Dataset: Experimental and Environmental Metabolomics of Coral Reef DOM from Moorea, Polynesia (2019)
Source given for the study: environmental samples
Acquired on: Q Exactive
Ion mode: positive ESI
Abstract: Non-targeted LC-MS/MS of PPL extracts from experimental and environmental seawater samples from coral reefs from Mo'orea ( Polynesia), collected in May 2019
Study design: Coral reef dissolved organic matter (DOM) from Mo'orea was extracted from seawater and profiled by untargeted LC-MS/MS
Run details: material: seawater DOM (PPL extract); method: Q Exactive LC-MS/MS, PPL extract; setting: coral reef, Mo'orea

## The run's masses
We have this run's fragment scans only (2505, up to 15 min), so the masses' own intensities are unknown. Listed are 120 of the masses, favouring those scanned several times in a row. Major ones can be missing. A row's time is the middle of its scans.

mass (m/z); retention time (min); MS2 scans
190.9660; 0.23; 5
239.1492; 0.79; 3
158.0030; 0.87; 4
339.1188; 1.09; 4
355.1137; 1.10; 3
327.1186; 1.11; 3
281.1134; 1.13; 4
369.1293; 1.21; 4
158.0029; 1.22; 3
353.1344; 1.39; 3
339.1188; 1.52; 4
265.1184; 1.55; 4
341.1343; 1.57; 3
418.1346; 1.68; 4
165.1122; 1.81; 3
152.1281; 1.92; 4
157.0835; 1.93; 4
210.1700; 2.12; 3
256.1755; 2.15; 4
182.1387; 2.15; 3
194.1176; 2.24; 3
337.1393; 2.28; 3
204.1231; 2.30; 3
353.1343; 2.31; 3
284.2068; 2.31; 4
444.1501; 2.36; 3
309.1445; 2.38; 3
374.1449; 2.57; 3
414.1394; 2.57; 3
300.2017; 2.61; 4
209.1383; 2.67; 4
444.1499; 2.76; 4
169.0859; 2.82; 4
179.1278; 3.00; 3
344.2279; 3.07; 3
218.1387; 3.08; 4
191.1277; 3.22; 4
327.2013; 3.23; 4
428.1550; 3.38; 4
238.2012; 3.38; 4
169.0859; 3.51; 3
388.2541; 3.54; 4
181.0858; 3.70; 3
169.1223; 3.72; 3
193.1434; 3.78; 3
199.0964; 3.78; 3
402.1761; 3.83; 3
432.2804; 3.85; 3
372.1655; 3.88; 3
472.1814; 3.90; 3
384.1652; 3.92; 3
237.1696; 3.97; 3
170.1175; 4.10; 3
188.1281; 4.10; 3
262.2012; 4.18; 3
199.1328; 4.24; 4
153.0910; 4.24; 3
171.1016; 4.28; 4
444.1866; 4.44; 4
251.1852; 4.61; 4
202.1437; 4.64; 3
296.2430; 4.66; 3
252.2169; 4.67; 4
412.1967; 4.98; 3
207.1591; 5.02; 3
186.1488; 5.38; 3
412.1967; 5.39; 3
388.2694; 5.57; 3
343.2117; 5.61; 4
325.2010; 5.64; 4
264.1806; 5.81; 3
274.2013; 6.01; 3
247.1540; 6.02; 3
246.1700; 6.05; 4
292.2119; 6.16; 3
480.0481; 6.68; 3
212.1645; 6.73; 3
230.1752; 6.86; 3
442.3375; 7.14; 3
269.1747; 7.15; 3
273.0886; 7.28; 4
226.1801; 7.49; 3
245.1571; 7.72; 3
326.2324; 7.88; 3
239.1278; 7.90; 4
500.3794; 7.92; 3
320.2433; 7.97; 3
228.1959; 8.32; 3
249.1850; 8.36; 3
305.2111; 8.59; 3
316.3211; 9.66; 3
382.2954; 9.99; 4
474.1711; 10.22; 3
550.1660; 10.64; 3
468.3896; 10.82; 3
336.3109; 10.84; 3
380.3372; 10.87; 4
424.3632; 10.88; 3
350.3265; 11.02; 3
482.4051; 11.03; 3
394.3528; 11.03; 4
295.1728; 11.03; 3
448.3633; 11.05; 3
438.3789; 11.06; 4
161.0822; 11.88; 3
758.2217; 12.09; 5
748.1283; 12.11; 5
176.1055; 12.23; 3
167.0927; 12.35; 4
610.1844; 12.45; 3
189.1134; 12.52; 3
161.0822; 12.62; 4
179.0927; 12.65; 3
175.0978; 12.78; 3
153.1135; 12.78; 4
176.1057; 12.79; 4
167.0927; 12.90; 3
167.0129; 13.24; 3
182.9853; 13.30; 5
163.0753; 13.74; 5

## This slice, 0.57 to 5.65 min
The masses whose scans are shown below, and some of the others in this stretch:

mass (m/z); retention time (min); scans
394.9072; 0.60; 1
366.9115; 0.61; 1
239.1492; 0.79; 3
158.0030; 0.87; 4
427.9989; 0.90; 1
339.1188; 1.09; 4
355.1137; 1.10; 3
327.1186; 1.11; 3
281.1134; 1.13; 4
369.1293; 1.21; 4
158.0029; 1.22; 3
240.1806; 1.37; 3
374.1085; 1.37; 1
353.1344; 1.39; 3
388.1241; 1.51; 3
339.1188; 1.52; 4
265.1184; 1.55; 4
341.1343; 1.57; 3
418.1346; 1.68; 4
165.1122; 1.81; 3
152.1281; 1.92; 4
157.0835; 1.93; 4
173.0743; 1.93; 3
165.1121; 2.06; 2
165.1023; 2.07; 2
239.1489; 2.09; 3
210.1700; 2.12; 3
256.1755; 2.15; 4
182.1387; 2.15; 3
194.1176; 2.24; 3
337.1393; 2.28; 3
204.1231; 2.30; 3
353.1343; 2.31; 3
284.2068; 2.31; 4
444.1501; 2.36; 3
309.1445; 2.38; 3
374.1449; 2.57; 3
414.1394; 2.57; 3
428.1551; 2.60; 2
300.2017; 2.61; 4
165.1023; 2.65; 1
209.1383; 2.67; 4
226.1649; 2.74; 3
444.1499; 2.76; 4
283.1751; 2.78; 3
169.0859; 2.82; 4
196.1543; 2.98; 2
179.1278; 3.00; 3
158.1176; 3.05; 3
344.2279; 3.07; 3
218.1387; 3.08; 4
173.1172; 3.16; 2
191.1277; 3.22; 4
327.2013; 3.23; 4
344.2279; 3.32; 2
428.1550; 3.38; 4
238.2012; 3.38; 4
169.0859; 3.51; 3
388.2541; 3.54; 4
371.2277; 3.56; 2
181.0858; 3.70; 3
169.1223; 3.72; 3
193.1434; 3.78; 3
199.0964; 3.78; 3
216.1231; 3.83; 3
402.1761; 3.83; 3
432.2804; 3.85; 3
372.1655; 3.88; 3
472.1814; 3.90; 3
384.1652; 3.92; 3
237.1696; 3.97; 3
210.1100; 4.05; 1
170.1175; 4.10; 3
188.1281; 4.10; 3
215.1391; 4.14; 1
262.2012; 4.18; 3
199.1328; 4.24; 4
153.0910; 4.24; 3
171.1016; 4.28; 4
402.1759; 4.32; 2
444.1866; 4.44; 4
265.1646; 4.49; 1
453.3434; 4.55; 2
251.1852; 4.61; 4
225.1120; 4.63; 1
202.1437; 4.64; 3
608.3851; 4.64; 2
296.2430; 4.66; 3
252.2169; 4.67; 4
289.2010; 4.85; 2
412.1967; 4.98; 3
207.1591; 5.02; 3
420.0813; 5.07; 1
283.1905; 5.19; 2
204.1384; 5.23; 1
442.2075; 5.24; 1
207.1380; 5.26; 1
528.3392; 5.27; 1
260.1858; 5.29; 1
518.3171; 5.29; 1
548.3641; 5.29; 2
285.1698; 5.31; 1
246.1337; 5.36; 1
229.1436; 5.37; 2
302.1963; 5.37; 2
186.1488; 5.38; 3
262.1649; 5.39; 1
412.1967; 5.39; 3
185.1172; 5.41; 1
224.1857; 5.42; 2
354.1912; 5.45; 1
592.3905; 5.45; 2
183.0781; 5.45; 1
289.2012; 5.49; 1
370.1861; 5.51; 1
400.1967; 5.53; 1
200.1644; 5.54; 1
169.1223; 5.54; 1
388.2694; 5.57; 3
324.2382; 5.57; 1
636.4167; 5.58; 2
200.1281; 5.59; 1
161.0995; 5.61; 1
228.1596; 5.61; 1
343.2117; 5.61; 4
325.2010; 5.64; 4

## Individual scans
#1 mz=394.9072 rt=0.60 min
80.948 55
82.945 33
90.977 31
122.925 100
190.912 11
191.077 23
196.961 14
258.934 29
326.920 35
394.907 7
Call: Reads as inorganic or metal-containing ion. (p = 0.80)

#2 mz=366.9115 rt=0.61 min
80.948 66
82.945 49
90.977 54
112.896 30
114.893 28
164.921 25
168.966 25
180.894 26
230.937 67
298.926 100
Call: Reads as inorganic or metal-containing ion. (p = 0.65)

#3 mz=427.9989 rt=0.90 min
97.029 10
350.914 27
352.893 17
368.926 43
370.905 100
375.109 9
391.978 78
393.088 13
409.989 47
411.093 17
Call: Losses from the precursor: H2O to 409.989, 2 H2O to 391.978, C3H9N to 368.926. By mass alone: 97.029 C5H5O2+.

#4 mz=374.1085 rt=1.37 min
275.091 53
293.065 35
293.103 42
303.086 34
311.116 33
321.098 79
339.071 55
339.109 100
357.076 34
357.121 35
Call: Ion C15H20NO10+, likely [M+NH4]+ of C15H16O10; structure open.

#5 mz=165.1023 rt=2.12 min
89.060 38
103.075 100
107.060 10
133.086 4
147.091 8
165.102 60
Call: The ion is C9H13N2O+. This scan alone may not settle the call. Some main peaks are unassigned, so the spectrum may be mixed.

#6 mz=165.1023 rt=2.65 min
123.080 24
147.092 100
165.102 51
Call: Ion C9H13N2O+, likely [M+H]+ of C9H12N2O; structure open. (p = 0.74).
Possible structures for C9H12N2O [M+H]+ (probability): 0.08 6-methyl-5,6,7,8-tetrahydroquinoxalin-5-ol, CC1CCc2nccnc2C1O; 0.05 CC1CCC(O)c2nccnc21 (in silico); 0.87 none of these
Peaks: 165.102 = C9H13N2O+ precursor; 147.092 = C9H11N2+ loss of H2O; 123.080 = C8H11O+ loss of CH2N2

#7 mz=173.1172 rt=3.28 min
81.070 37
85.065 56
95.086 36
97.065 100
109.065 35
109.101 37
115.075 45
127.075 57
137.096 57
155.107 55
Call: Ion C9H17O3+, likely [M+H]+ of C9H16O3; structure open. (p = 0.97).
Peaks: 155.107 = C9H15O2+ loss of H2O; 137.096 = C9H13O+ loss of 2 H2O; 127.075 = C7H11O2+ loss of C2H6O; 115.075 = C6H11O2+ loss of C3H6O; 109.101 = C8H13+ loss of CH2O2 + H2O; 109.065 = C7H9O+; 97.065 = C6H9O+ loss of C3H8O2; 95.086 = C7H11+ loss of C2H6O3; 85.065 = C5H9O+ loss of C4H8O2; 81.070 = C6H9+ loss of C3H8O3

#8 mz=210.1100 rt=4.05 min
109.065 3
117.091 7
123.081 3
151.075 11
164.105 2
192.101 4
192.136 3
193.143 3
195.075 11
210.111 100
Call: The ion is C9H17NNaO3+. Another ion of the same compound would help confirm this. (p = 0.92).
Peaks: 210.111 = C9H17NNaO3+ precursor; 164.105 = C8H15NNaO+ loss of CH2O2; 151.075 = C9H11O2+; 123.081 = C8H11O+; 117.091 = C6H13O2+ loss of C3H4NNaO; 109.065 = C7H9O+

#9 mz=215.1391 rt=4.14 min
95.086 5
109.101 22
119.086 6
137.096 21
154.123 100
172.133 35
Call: Ion C10H19N2O3+, likely [M+H]+ of C10H18N2O3; structure open. (p = 0.94).
Possible structures for C10H18N2O3 [M+H]+ (probability): 0.35 Dethiobiotin, CC1NC(=O)NC1CCCCCC(=O)O; 0.04 2-[1-[(carbamoylamino)methyl]cyclohexyl]acetic acid, NC(=O)NCC1(CC(=O)O)CCCCC1; 0.61 none of these
Peaks: 172.133 = C9H18NO2+ loss of HNCO; 154.123 = C9H16NO+ loss of CH3NO2; 137.096 = C9H13O+ loss of CH6N2O2; 119.086 = C9H11+; 109.101 = C8H13+; 95.086 = C7H11+

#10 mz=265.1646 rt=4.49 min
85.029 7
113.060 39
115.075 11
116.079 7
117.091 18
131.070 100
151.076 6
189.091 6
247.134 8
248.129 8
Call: Ion C12H25O6+, likely [M+H]+ of C12H24O6; structure open. (p = 0.98).
Peaks: 151.076 = C9H11O2+; 131.070 = C6H11O3+; 117.091 = C6H13O2+; 115.075 = C6H11O2+; 113.060 = C6H9O2+; 85.029 = C4H5O2+

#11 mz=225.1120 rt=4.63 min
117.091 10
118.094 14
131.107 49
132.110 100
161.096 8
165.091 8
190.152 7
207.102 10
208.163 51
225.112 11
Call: Ion C12H17O4+, likely [M+H]+ of C12H16O4; structure open. Some main peaks are unassigned, so the spectrum may be mixed.

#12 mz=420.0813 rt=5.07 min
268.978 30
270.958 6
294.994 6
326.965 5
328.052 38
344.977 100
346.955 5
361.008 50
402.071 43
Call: Losses from the precursor: H2O to 402.071, C3H9N to 361.008. Candidate ion formulas, none certain: C16H23ClN3O4S2+, score 0.33.

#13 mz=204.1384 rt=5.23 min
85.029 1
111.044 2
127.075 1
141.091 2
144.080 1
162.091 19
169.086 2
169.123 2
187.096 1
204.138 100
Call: Tentative composition C13H18NO+. (p = 0.73).
Peaks: 204.138 = C13H18NO+ precursor; 162.091 = C10H12NO+ loss of C3H6; 144.080 = C10H10N+ loss of C3H8O

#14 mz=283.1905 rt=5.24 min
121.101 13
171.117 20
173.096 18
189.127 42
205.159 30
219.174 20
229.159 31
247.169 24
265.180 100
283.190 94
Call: Ion C16H27O4+, likely [M+H]+ of C16H26O4; structure open. (p = 0.98).
Peaks: 283.190 = C16H27O4+ precursor; 265.180 = C16H25O3+ loss of H2O; 247.169 = C16H23O2+ loss of 2 H2O; 229.159 = C16H21O+ loss of 3 H2O; 219.174 = C15H23O+ loss of CH2O2 + H2O; 205.159 = C14H21O+ loss of C2H6O3; 189.127 = C13H17O+; 171.117 = C13H15+; 121.101 = C9H13+

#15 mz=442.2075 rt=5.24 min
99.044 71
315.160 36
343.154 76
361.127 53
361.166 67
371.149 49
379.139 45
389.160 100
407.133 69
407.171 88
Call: Ion C21H32NO9+, likely [M+NH4]+ of C21H28O9; structure open. (p = 0.96).
Peaks: 407.171 = C21H27O8+ loss of H2O + NH3; 389.160 = C21H25O7+ loss of 2 H2O + NH3; 379.139 = C19H23O8+; 371.149 = C21H23O6+; 361.166 = C20H25O6+; 343.154 = C20H23O5+; 315.160 = C19H23O4+; 99.044 = C5H7O2+

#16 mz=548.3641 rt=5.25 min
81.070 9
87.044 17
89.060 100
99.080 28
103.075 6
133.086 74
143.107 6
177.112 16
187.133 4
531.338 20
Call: Ion C24H54NO12+, likely [M+NH4]+ of C24H50O12; structure open. (p = 0.99). Likely class: Organooxygen compounds.
Peaks: 531.338 = C24H51O12+ loss of NH3; 187.133 = C10H19O3+; 177.112 = C8H17O4+; 143.107 = C8H15O2+; 133.086 = C6H13O3+; 103.075 = C5H11O2+; 99.080 = C6H11O+; 89.060 = C4H9O2+; 87.044 = C4H7O2+; 81.070 = C6H9+

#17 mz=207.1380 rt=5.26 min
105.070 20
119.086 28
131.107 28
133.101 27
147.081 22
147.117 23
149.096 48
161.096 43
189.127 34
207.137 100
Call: The ion is C13H19O2+. (p = 1.00).
Peaks: 207.137 = C13H19O2+ precursor; 189.127 = C13H17O+ loss of H2O; 161.096 = C11H13O+ loss of C2H6O; 149.096 = C10H13O+ loss of C3H6O; 147.117 = C11H15+ loss of C2H4O2; 147.081 = C10H11O+ loss of C3H8O; 133.101 = C10H13+ loss of C3H6O2; 131.107 = C7H15O2+ loss of C6H4; 119.086 = C9H11+ loss of C4H8O2; 105.070 = C8H9+

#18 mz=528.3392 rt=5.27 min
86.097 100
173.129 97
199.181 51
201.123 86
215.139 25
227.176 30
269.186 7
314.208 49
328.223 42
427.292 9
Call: Ion C25H46N5O7+, likely [M+H]+ of C25H45N5O7; structure open. (p = 0.97). Likely class: Carboxylic acids and derivatives.
Peaks: 427.292 = C21H39N4O5+; 328.223 = C16H30N3O4+; 314.208 = C15H28N3O4+; 269.186 = C14H25N2O3+; 227.176 = C12H23N2O2+; 215.139 = C10H19N2O3+; 201.123 = C9H17N2O3+; 199.181 = C11H23N2O+; 173.129 = C8H17N2O2+; 86.097 = C5H12N+

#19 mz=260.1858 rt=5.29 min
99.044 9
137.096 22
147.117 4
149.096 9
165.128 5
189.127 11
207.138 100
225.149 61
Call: Ion C13H26NO4+, likely [M+NH4]+ of C13H22O4; structure open. (p = 0.98).
Peaks: 225.149 = C13H21O3+ loss of H2O + NH3; 207.138 = C13H19O2+ loss of 2 H2O + NH3; 189.127 = C13H17O+; 165.128 = C11H17O+; 149.096 = C10H13O+; 147.117 = C11H15+; 137.096 = C9H13O+; 99.044 = C5H7O2+

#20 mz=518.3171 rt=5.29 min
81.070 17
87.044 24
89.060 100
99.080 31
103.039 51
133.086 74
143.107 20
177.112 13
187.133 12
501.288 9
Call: Ion C22H48NO12+, likely [M+NH4]+ of C22H44O12; structure open. (p = 0.99).
Peaks: 187.133 = C10H19O3+; 177.112 = C8H17O4+; 143.107 = C8H15O2+; 133.086 = C6H13O3+; 103.039 = C4H7O3+; 99.080 = C6H11O+; 89.060 = C4H9O2+; 87.044 = C4H7O2+; 81.070 = C6H9+

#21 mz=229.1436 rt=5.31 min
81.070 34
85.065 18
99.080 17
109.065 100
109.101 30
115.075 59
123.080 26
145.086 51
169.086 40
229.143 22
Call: The ion is C12H21O4+. (p = 1.00).
Peaks: 229.143 = C12H21O4+ precursor; 169.086 = C9H13O3+ loss of C3H8O; 145.086 = C7H13O3+ loss of C5H8O; 123.080 = C8H11O+; 115.075 = C6H11O2+; 109.101 = C8H13+; 109.065 = C7H9O+; 99.080 = C6H11O+; 85.065 = C5H9O+; 81.070 = C6H9+

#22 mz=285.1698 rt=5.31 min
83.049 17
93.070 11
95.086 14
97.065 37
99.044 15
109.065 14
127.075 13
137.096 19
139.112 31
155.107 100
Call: Ion C15H25O5+, likely [M+H]+ of C15H24O5; structure open. (p = 0.86).
Peaks: 155.107 = C9H15O2+; 139.112 = C9H15O+; 137.096 = C9H13O+; 127.075 = C7H11O2+; 109.065 = C7H9O+; 99.044 = C5H7O2+; 97.065 = C6H9O+; 95.086 = C7H11+; 93.070 = C7H9+; 83.049 = C5H7O+

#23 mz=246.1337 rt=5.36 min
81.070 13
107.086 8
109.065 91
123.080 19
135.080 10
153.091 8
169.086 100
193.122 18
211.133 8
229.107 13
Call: Ion C11H20NO5+, likely [M+NH4]+ of C11H16O5; structure open. (p = 0.99).
Peaks: 229.107 = C11H17O5+ loss of NH3; 169.086 = C9H13O3+ loss of C2H7NO2; 153.091 = C9H13O2+ loss of C2H7NO3; 135.080 = C9H11O+; 123.080 = C8H11O+; 109.065 = C7H9O+; 107.086 = C8H11+; 81.070 = C6H9+

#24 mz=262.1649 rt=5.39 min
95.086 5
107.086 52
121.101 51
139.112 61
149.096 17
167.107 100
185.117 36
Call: The ion is C12H24NO5+. (p = 1.00).
Peaks: 185.117 = C10H17O3+ loss of C2H7NO2; 167.107 = C10H15O2+; 149.096 = C10H13O+; 139.112 = C9H15O+; 121.101 = C9H13+; 107.086 = C8H11+; 95.086 = C7H11+

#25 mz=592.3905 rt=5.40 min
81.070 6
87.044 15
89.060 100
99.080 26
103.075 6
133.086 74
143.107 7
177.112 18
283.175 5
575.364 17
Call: Level 3: related to the [M+NH4]+ ion of dodecaethylene glycol, OCCOCCOCCOCCOCCOCCOCCOCCOCCOCCOCCOCCO, with +C2H4 (+28.0313 Da). Likely C26H54O13, observed as [M+NH4]+. Treat the relationship as a lead only.
Peaks: 575.364 = C26H55O13+ loss of NH3; 177.112 = C8H17O4+; 133.086 = C6H13O3+; 89.060 = C4H9O2+; 87.044 = C4H7O2+

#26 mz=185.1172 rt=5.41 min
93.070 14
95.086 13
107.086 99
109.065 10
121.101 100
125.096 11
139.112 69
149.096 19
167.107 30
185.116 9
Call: The ion is C10H17O3+. (p = 1.00).
Peaks: 185.116 = C10H17O3+ precursor; 167.107 = C10H15O2+ loss of H2O; 149.096 = C10H13O+ loss of 2 H2O; 139.112 = C9H15O+ loss of CH2O2; 125.096 = C8H13O+ loss of C2H4O2; 121.101 = C9H13+ loss of CH2O2 + H2O; 109.065 = C7H9O+ loss of C3H8O2; 107.086 = C8H11+ loss of C2H6O3; 95.086 = C7H11+ loss of C3H6O3; 93.070 = C7H9+ loss of C3H8O3

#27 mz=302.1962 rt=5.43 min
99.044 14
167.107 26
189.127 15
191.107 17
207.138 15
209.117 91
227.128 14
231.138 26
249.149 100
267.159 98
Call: The ion is C15H28NO5+. (p = 1.00).
Peaks: 267.159 = C15H23O4+ loss of H2O + NH3; 249.149 = C15H21O3+ loss of 2 H2O + NH3; 231.138 = C15H19O2+; 227.128 = C12H19O4+ loss of C3H9NO; 209.117 = C12H17O3+; 207.138 = C13H19O2+; 191.107 = C12H15O2+; 189.127 = C13H17O+; 167.107 = C10H15O2+; 99.044 = C5H7O2+

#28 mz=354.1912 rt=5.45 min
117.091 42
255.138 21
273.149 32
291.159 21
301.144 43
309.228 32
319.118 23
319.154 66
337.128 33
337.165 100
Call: Ion C18H28NO6+, likely [M+NH4]+ of C18H24O6; structure open. (p = 0.99).
Peaks: 337.165 = C18H25O6+ loss of NH3; 319.154 = C18H23O5+ loss of H2O + NH3; 301.144 = C18H21O4+ loss of 2 H2O + NH3; 291.159 = C17H23O4+ loss of CH5NO2; 273.149 = C17H21O3+; 255.138 = C17H19O2+; 117.091 = C6H13O2+

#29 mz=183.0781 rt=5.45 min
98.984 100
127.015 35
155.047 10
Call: C6H15O4P, seen as [M+H]+; assigned to Triethyl phosphate, CCOP(=O)(OCC)OCC. (p = 0.98). Likely class: Organic phosphoric acids and derivatives.
Possible structures for C6H15O4P [M+H]+ (probability): 0.98 Triethyl phosphate, CCOP(=O)(OCC)OCC; 0.02 none of these
Peaks: 155.047 = C4H12O4P+ loss of C2H4; 127.015 = C2H8O4P+ loss of C4H8; 98.984 = H4O4P+ loss of C6H12

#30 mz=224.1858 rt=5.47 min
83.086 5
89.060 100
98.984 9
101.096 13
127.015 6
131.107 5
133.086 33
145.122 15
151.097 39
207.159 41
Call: C10H22O4, seen as [M+NH4]+; assigned to Triethylene glycol monobutyl ether, CCCCOCCOCCOCCO. (p = 0.96). Likely class: Organooxygen compounds.
Possible structures for C10H22O4 [M+NH4]+ (probability): 0.96 Triethylene glycol monobutyl ether, CCCCOCCOCCOCCO; 0.04 none of these
Peaks: 207.159 = C10H23O4+ loss of NH3; 151.097 = C6H15O4+ loss of C4H11N; 145.122 = C8H17O2+; 131.107 = C7H15O2+; 101.096 = C6H13O+; 89.060 = C4H9O2+; 83.086 = C6H11+

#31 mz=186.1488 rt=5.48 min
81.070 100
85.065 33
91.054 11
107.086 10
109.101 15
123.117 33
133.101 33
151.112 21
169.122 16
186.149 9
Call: The ion is C10H20NO2+. (p = 1.00).
Peaks: 186.149 = C10H20NO2+ precursor; 169.122 = C10H17O2+ loss of NH3; 151.112 = C10H15O+ loss of H2O + NH3; 133.101 = C10H13+ loss of 2 H2O + NH3; 123.117 = C9H15+ loss of CH5NO2; 109.101 = C8H13+ loss of C2H7NO2; 107.086 = C8H11+; 91.054 = C7H7+; 85.065 = C5H9O+; 81.070 = C6H9+

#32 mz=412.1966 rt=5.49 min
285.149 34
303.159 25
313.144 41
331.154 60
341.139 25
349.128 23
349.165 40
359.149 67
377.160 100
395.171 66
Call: Ion C20H30NO8+, likely [M+NH4]+ of C20H26O8; structure open. (p = 0.98).
Peaks: 395.171 = C20H27O8+ loss of NH3; 377.160 = C20H25O7+ loss of H2O + NH3; 359.149 = C20H23O6+ loss of 2 H2O + NH3; 349.165 = C19H25O6+ loss of CH5NO2; 349.128 = C18H21O7+; 341.139 = C20H21O5+; 331.154 = C19H23O5+; 313.144 = C19H21O4+; 303.159 = C18H23O4+; 285.149 = C18H21O3+

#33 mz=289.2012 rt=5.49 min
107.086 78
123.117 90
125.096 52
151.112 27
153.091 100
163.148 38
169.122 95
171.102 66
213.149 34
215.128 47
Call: Ion C15H29O5+, likely [M+H]+ of C15H28O5; structure open. (p = 0.90).
Peaks: 215.128 = C11H19O4+ loss of C4H10O; 213.149 = C12H21O3+ loss of C3H8O2; 171.102 = C9H15O3+; 169.122 = C10H17O2+; 163.148 = C12H19+; 153.091 = C9H13O2+; 151.112 = C10H15O+; 125.096 = C8H13O+; 123.117 = C9H15+; 107.086 = C8H11+

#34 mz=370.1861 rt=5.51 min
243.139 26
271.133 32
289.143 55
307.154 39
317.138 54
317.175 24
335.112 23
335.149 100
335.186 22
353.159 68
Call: Ion C18H28NO7+, likely [M+NH4]+ of C18H24O7; structure open. (p = 0.99).
Peaks: 353.159 = C18H25O7+ loss of NH3; 335.149 = C18H23O6+ loss of H2O + NH3; 317.138 = C18H21O5+ loss of 2 H2O + NH3; 307.154 = C17H23O5+ loss of CH5NO2; 289.143 = C17H21O4+; 271.133 = C17H19O3+; 243.139 = C16H19O2+

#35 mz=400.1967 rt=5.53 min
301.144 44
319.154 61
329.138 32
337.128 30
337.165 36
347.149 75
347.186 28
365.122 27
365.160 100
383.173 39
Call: Ion C19H30NO8+, likely [M+NH4]+ of C19H26O8; structure open. (p = 0.96).
Peaks: 365.160 = C19H25O7+ loss of H2O + NH3; 347.149 = C19H23O6+ loss of 2 H2O + NH3; 337.165 = C18H25O6+ loss of CH5NO2; 337.128 = C17H21O7+; 329.138 = C19H21O5+; 319.154 = C18H23O5+; 301.144 = C18H21O4+

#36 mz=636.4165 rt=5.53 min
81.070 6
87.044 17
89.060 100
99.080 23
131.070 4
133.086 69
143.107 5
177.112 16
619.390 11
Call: Ion C28H62NO14+, likely [M+NH4]+ of C28H58O14; structure open. (p = 0.99).
Peaks: 619.390 = C28H59O14+ loss of NH3; 177.112 = C8H17O4+; 143.107 = C8H15O2+; 133.086 = C6H13O3+; 131.070 = C6H11O3+; 99.080 = C6H11O+; 89.060 = C4H9O2+; 87.044 = C4H7O2+; 81.070 = C6H9+

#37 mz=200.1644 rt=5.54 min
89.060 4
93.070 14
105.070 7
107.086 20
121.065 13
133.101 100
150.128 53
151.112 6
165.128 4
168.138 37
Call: The ion is C11H22NO2+. (p = 0.99).
Peaks: 168.138 = C10H18NO+ loss of CH4O; 165.128 = C11H17O+ loss of H2O + NH3; 151.112 = C10H15O+; 150.128 = C10H16N+; 133.101 = C10H13+; 107.086 = C8H11+; 105.070 = C8H9+; 93.070 = C7H9+

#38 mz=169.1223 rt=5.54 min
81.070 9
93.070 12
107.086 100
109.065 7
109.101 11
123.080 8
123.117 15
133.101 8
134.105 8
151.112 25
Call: The ion is C10H17O2+. (p = 1.00).
Peaks: 151.112 = C10H15O+ loss of H2O; 133.101 = C10H13+ loss of 2 H2O; 123.117 = C9H15+ loss of CH2O2; 123.080 = C8H11O+ loss of C2H6O; 109.101 = C8H13+ loss of C2H4O2; 109.065 = C7H9O+ loss of C3H8O; 107.086 = C8H11+ loss of C2H6O2; 93.070 = C7H9+ loss of C3H8O2; 81.070 = C6H9+ loss of C4H8O2

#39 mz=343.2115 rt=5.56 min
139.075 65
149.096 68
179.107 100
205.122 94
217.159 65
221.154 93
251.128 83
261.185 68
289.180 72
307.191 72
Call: Ion C18H31O6+, likely [M+H]+ of C18H30O6; structure open. (p = 0.91).
Peaks: 307.191 = C18H27O4+ loss of 2 H2O; 289.180 = C18H25O3+ loss of 3 H2O; 261.185 = C17H25O2+; 221.154 = C14H21O2+; 217.159 = C15H21O+; 179.107 = C11H15O2+; 149.096 = C10H13O+; 139.075 = C8H11O2+

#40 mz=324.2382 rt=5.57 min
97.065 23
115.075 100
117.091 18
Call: Ion C15H34NO6+, likely [M+NH4]+ of C15H30O6; structure open. (p = 1.00).
Peaks: 117.091 = C6H13O2+; 115.075 = C6H11O2+; 97.065 = C6H9O+

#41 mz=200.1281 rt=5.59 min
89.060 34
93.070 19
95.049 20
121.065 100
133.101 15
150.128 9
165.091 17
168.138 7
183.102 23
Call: The ion is C10H18NO3+. (p = 1.00).
Peaks: 183.102 = C10H15O3+ loss of NH3; 165.091 = C10H13O2+ loss of H2O + NH3; 121.065 = C8H9O+; 95.049 = C6H7O+; 93.070 = C7H9+; 89.060 = C4H9O2+

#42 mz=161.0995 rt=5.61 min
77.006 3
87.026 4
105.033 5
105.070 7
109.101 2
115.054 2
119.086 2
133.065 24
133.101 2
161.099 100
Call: No confident match or formula.

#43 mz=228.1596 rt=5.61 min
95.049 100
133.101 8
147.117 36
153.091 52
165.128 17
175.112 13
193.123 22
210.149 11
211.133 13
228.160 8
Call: The ion is C12H22NO3+. (p = 1.00).
Peaks: 228.160 = C12H22NO3+ precursor; 211.133 = C12H19O3+ loss of NH3; 210.149 = C12H20NO2+ loss of H2O; 193.123 = C12H17O2+ loss of H2O + NH3; 175.112 = C12H15O+ loss of 2 H2O + NH3; 165.128 = C11H17O+ loss of CH5NO2; 153.091 = C9H13O2+ loss of C3H9NO; 147.117 = C11H15+; 133.101 = C10H13+; 95.049 = C6H7O+

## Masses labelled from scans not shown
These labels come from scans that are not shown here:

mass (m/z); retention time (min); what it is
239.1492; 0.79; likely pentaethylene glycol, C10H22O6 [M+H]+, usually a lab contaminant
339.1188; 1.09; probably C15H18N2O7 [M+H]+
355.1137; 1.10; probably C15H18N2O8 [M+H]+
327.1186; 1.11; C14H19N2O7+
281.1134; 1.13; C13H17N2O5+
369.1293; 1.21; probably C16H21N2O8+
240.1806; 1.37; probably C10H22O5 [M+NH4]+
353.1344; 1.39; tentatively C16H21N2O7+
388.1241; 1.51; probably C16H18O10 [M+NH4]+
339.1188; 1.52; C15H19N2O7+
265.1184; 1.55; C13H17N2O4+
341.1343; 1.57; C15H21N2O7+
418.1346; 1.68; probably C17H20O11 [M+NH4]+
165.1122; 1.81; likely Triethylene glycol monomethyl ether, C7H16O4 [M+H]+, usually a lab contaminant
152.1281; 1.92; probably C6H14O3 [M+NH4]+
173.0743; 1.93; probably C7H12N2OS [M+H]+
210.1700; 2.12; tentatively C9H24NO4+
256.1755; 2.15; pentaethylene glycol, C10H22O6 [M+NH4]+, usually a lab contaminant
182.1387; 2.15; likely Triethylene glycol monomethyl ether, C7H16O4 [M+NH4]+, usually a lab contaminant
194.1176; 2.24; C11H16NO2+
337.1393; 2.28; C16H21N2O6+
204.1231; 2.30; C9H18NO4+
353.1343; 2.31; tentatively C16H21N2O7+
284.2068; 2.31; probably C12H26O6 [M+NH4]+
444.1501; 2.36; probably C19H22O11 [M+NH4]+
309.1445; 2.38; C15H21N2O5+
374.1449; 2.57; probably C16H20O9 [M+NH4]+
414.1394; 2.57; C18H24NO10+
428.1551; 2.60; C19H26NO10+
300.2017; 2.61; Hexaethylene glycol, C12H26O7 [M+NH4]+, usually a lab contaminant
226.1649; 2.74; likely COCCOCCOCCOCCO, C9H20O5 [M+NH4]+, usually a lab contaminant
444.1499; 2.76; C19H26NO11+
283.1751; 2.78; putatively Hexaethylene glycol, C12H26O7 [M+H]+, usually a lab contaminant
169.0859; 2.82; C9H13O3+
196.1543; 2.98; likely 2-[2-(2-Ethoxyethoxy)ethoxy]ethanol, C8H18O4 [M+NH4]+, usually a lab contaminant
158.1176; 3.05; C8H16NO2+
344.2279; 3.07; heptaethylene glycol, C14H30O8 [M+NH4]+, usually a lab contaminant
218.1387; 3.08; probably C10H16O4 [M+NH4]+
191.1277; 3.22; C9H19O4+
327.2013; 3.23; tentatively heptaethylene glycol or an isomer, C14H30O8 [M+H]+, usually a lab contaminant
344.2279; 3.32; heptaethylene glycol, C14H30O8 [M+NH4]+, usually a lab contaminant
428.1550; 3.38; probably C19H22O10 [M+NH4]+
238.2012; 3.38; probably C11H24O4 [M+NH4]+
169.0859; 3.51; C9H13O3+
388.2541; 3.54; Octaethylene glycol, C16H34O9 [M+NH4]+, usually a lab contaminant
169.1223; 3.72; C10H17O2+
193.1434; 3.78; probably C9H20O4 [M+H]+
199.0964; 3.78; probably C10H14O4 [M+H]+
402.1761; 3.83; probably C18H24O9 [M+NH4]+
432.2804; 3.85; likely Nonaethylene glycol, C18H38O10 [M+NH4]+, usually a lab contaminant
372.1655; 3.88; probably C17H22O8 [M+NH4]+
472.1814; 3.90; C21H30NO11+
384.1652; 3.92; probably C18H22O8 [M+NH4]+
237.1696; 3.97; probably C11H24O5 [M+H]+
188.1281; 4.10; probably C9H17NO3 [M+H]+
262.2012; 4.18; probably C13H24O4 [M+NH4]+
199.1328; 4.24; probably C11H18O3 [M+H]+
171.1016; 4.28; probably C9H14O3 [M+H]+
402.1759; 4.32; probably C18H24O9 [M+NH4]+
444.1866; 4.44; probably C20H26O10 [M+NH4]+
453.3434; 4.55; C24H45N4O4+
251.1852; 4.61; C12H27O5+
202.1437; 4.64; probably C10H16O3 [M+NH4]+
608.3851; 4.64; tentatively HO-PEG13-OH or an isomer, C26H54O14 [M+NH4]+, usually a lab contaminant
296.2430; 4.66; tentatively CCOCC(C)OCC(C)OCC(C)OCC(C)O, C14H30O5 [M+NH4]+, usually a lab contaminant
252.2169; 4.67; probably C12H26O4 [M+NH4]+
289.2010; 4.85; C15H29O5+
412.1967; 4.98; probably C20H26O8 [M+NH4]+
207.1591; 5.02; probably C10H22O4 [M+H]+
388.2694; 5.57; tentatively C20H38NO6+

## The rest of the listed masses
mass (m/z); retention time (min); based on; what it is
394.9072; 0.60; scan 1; probably an inorganic or metal-containing ion
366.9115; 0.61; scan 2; probably an inorganic or metal-containing ion
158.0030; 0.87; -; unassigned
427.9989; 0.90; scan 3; unassigned
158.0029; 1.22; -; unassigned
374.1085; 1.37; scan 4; probably C15H16O10 [M+NH4]+
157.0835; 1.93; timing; probably [M+Na]+ of the molecule that gives 152.1281 (C6H14O3)
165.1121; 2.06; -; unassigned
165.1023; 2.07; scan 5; probably C9H13N2O+ (the spectrum may be mixed)
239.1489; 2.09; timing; probably [M+H]+ of the molecule that gives 256.1755 (pentaethylene glycol), usually a lab contaminant
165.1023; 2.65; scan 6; probably C9H12N2O [M+H]+
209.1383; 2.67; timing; probably [M+H]+ of the molecule that gives 226.1649 (likely COCCOCCOCCOCCO), usually a lab contaminant
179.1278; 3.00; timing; probably [M+H]+ of the molecule that gives 196.1543 (likely 2-[2-(2-Ethoxyethoxy)ethoxy]ethanol), usually a lab contaminant
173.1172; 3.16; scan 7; probably C9H16O3 [M+H]+
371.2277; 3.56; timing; probably [M+H]+ of the molecule that gives 388.2541 (Octaethylene glycol), usually a lab contaminant
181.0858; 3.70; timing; probably [M+H-H2O]+ of the molecule that gives 199.0964 (C10H14O4)
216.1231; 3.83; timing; probably [M+NH4]+ of the molecule that gives 199.0964 (C10H14O4)
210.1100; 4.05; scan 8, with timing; probably [M+Na]+ of the molecule that gives 188.1281 (C9H17NO3)
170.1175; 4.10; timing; probably [M+H-H2O]+ of the molecule that gives 188.1281 (C9H17NO3)
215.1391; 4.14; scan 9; probably C10H18N2O3 [M+H]+
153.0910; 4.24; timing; probably [M+H-H2O]+ of the molecule that gives 171.1016 (C9H14O3)
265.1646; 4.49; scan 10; probably C12H24O6 [M+H]+
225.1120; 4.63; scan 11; probably C12H16O4 [M+H]+ (the spectrum may be mixed)
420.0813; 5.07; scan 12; unassigned
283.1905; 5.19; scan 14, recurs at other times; probably C16H26O4 [M+H]+ (perhaps background, or a peak's tail)
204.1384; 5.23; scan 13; tentatively C13H18NO+
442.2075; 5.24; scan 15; probably C21H28O9 [M+NH4]+
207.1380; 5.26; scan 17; C13H19O2+
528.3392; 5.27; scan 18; probably C25H45N5O7 [M+H]+
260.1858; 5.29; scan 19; probably C13H22O4 [M+NH4]+
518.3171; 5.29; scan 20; probably C22H44O12 [M+NH4]+
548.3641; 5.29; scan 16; probably C24H50O12 [M+NH4]+, in a PEG-type series, so probably a contaminant
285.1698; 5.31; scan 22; probably C15H24O5 [M+H]+
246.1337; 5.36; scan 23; probably C11H16O5 [M+NH4]+
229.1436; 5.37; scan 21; C12H21O4+
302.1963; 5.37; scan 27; C15H28NO5+
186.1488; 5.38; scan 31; C10H20NO2+
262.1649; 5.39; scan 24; C12H24NO5+
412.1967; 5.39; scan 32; probably C20H26O8 [M+NH4]+
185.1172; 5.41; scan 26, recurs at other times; C10H17O3+ (perhaps background, or a peak's tail)
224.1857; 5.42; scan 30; Triethylene glycol monobutyl ether, C10H22O4 [M+NH4]+, usually a lab contaminant
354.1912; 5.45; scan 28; probably C18H24O6 [M+NH4]+
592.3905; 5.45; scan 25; probably C26H54O13 [M+NH4]+, in a PEG-type series, so probably a contaminant
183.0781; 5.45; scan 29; Triethyl phosphate, C6H15O4P [M+H]+, usually a lab contaminant
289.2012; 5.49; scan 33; probably C15H28O5 [M+H]+
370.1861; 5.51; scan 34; probably C18H24O7 [M+NH4]+
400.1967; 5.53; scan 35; probably C19H26O8 [M+NH4]+
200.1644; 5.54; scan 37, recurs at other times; C11H22NO2+ (perhaps background, or a peak's tail)
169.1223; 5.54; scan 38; C10H17O2+
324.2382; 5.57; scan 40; probably C15H30O6 [M+NH4]+
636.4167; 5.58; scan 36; probably C28H58O14 [M+NH4]+, in a PEG-type series, so probably a contaminant
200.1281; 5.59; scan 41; C10H18NO3+
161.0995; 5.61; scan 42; unassigned
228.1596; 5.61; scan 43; C12H22NO3+
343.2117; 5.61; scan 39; probably C18H30O6 [M+H]+
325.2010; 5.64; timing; probably [M+H-H2O]+ of the molecule that gives 343.2117 (C18H30O6)

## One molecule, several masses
- At 1.92 min, 2 masses probably come from one molecule, C6H14O3: 152.1281 [M+NH4]+ and 157.0835 [M+Na]+.
- At 2.15 min, 2 masses probably come from one molecule, pentaethylene glycol (C10H22O6), usually a lab contaminant: 256.1755 [M+NH4]+ and 239.1489 [M+H]+.
- At 2.74 min, 2 masses probably come from one molecule, likely COCCOCCOCCOCCO (C9H20O5), usually a lab contaminant: 226.1649 [M+NH4]+ and 209.1383 [M+H]+.
- At 2.98 min, 2 masses probably come from one molecule, likely 2-[2-(2-Ethoxyethoxy)ethoxy]ethanol (C8H18O4), usually a lab contaminant: 196.1543 [M+NH4]+ and 179.1278 [M+H]+.
- At 3.54 min, 2 masses probably come from one molecule, Octaethylene glycol (C16H34O9), usually a lab contaminant: 388.2541 [M+NH4]+ and 371.2277 [M+H]+.
- At 3.78 min, 3 masses probably come from one molecule, C10H14O4: 199.0964 [M+H]+, 216.1231 [M+NH4]+ and 181.0858 [M+H-H2O]+.
- At 4.10 min, 3 masses probably come from one molecule, C9H17NO3: 188.1281 [M+H]+, 210.1100 [M+Na]+ and 170.1175 [M+H-H2O]+.
- At 4.28 min, 2 masses probably come from one molecule, C9H14O3: 171.1016 [M+H]+ and 153.0910 [M+H-H2O]+.
- At 5.61 min, 2 masses probably come from one molecule, C18H30O6: 343.2117 [M+H]+ and 325.2010 [M+H-H2O]+.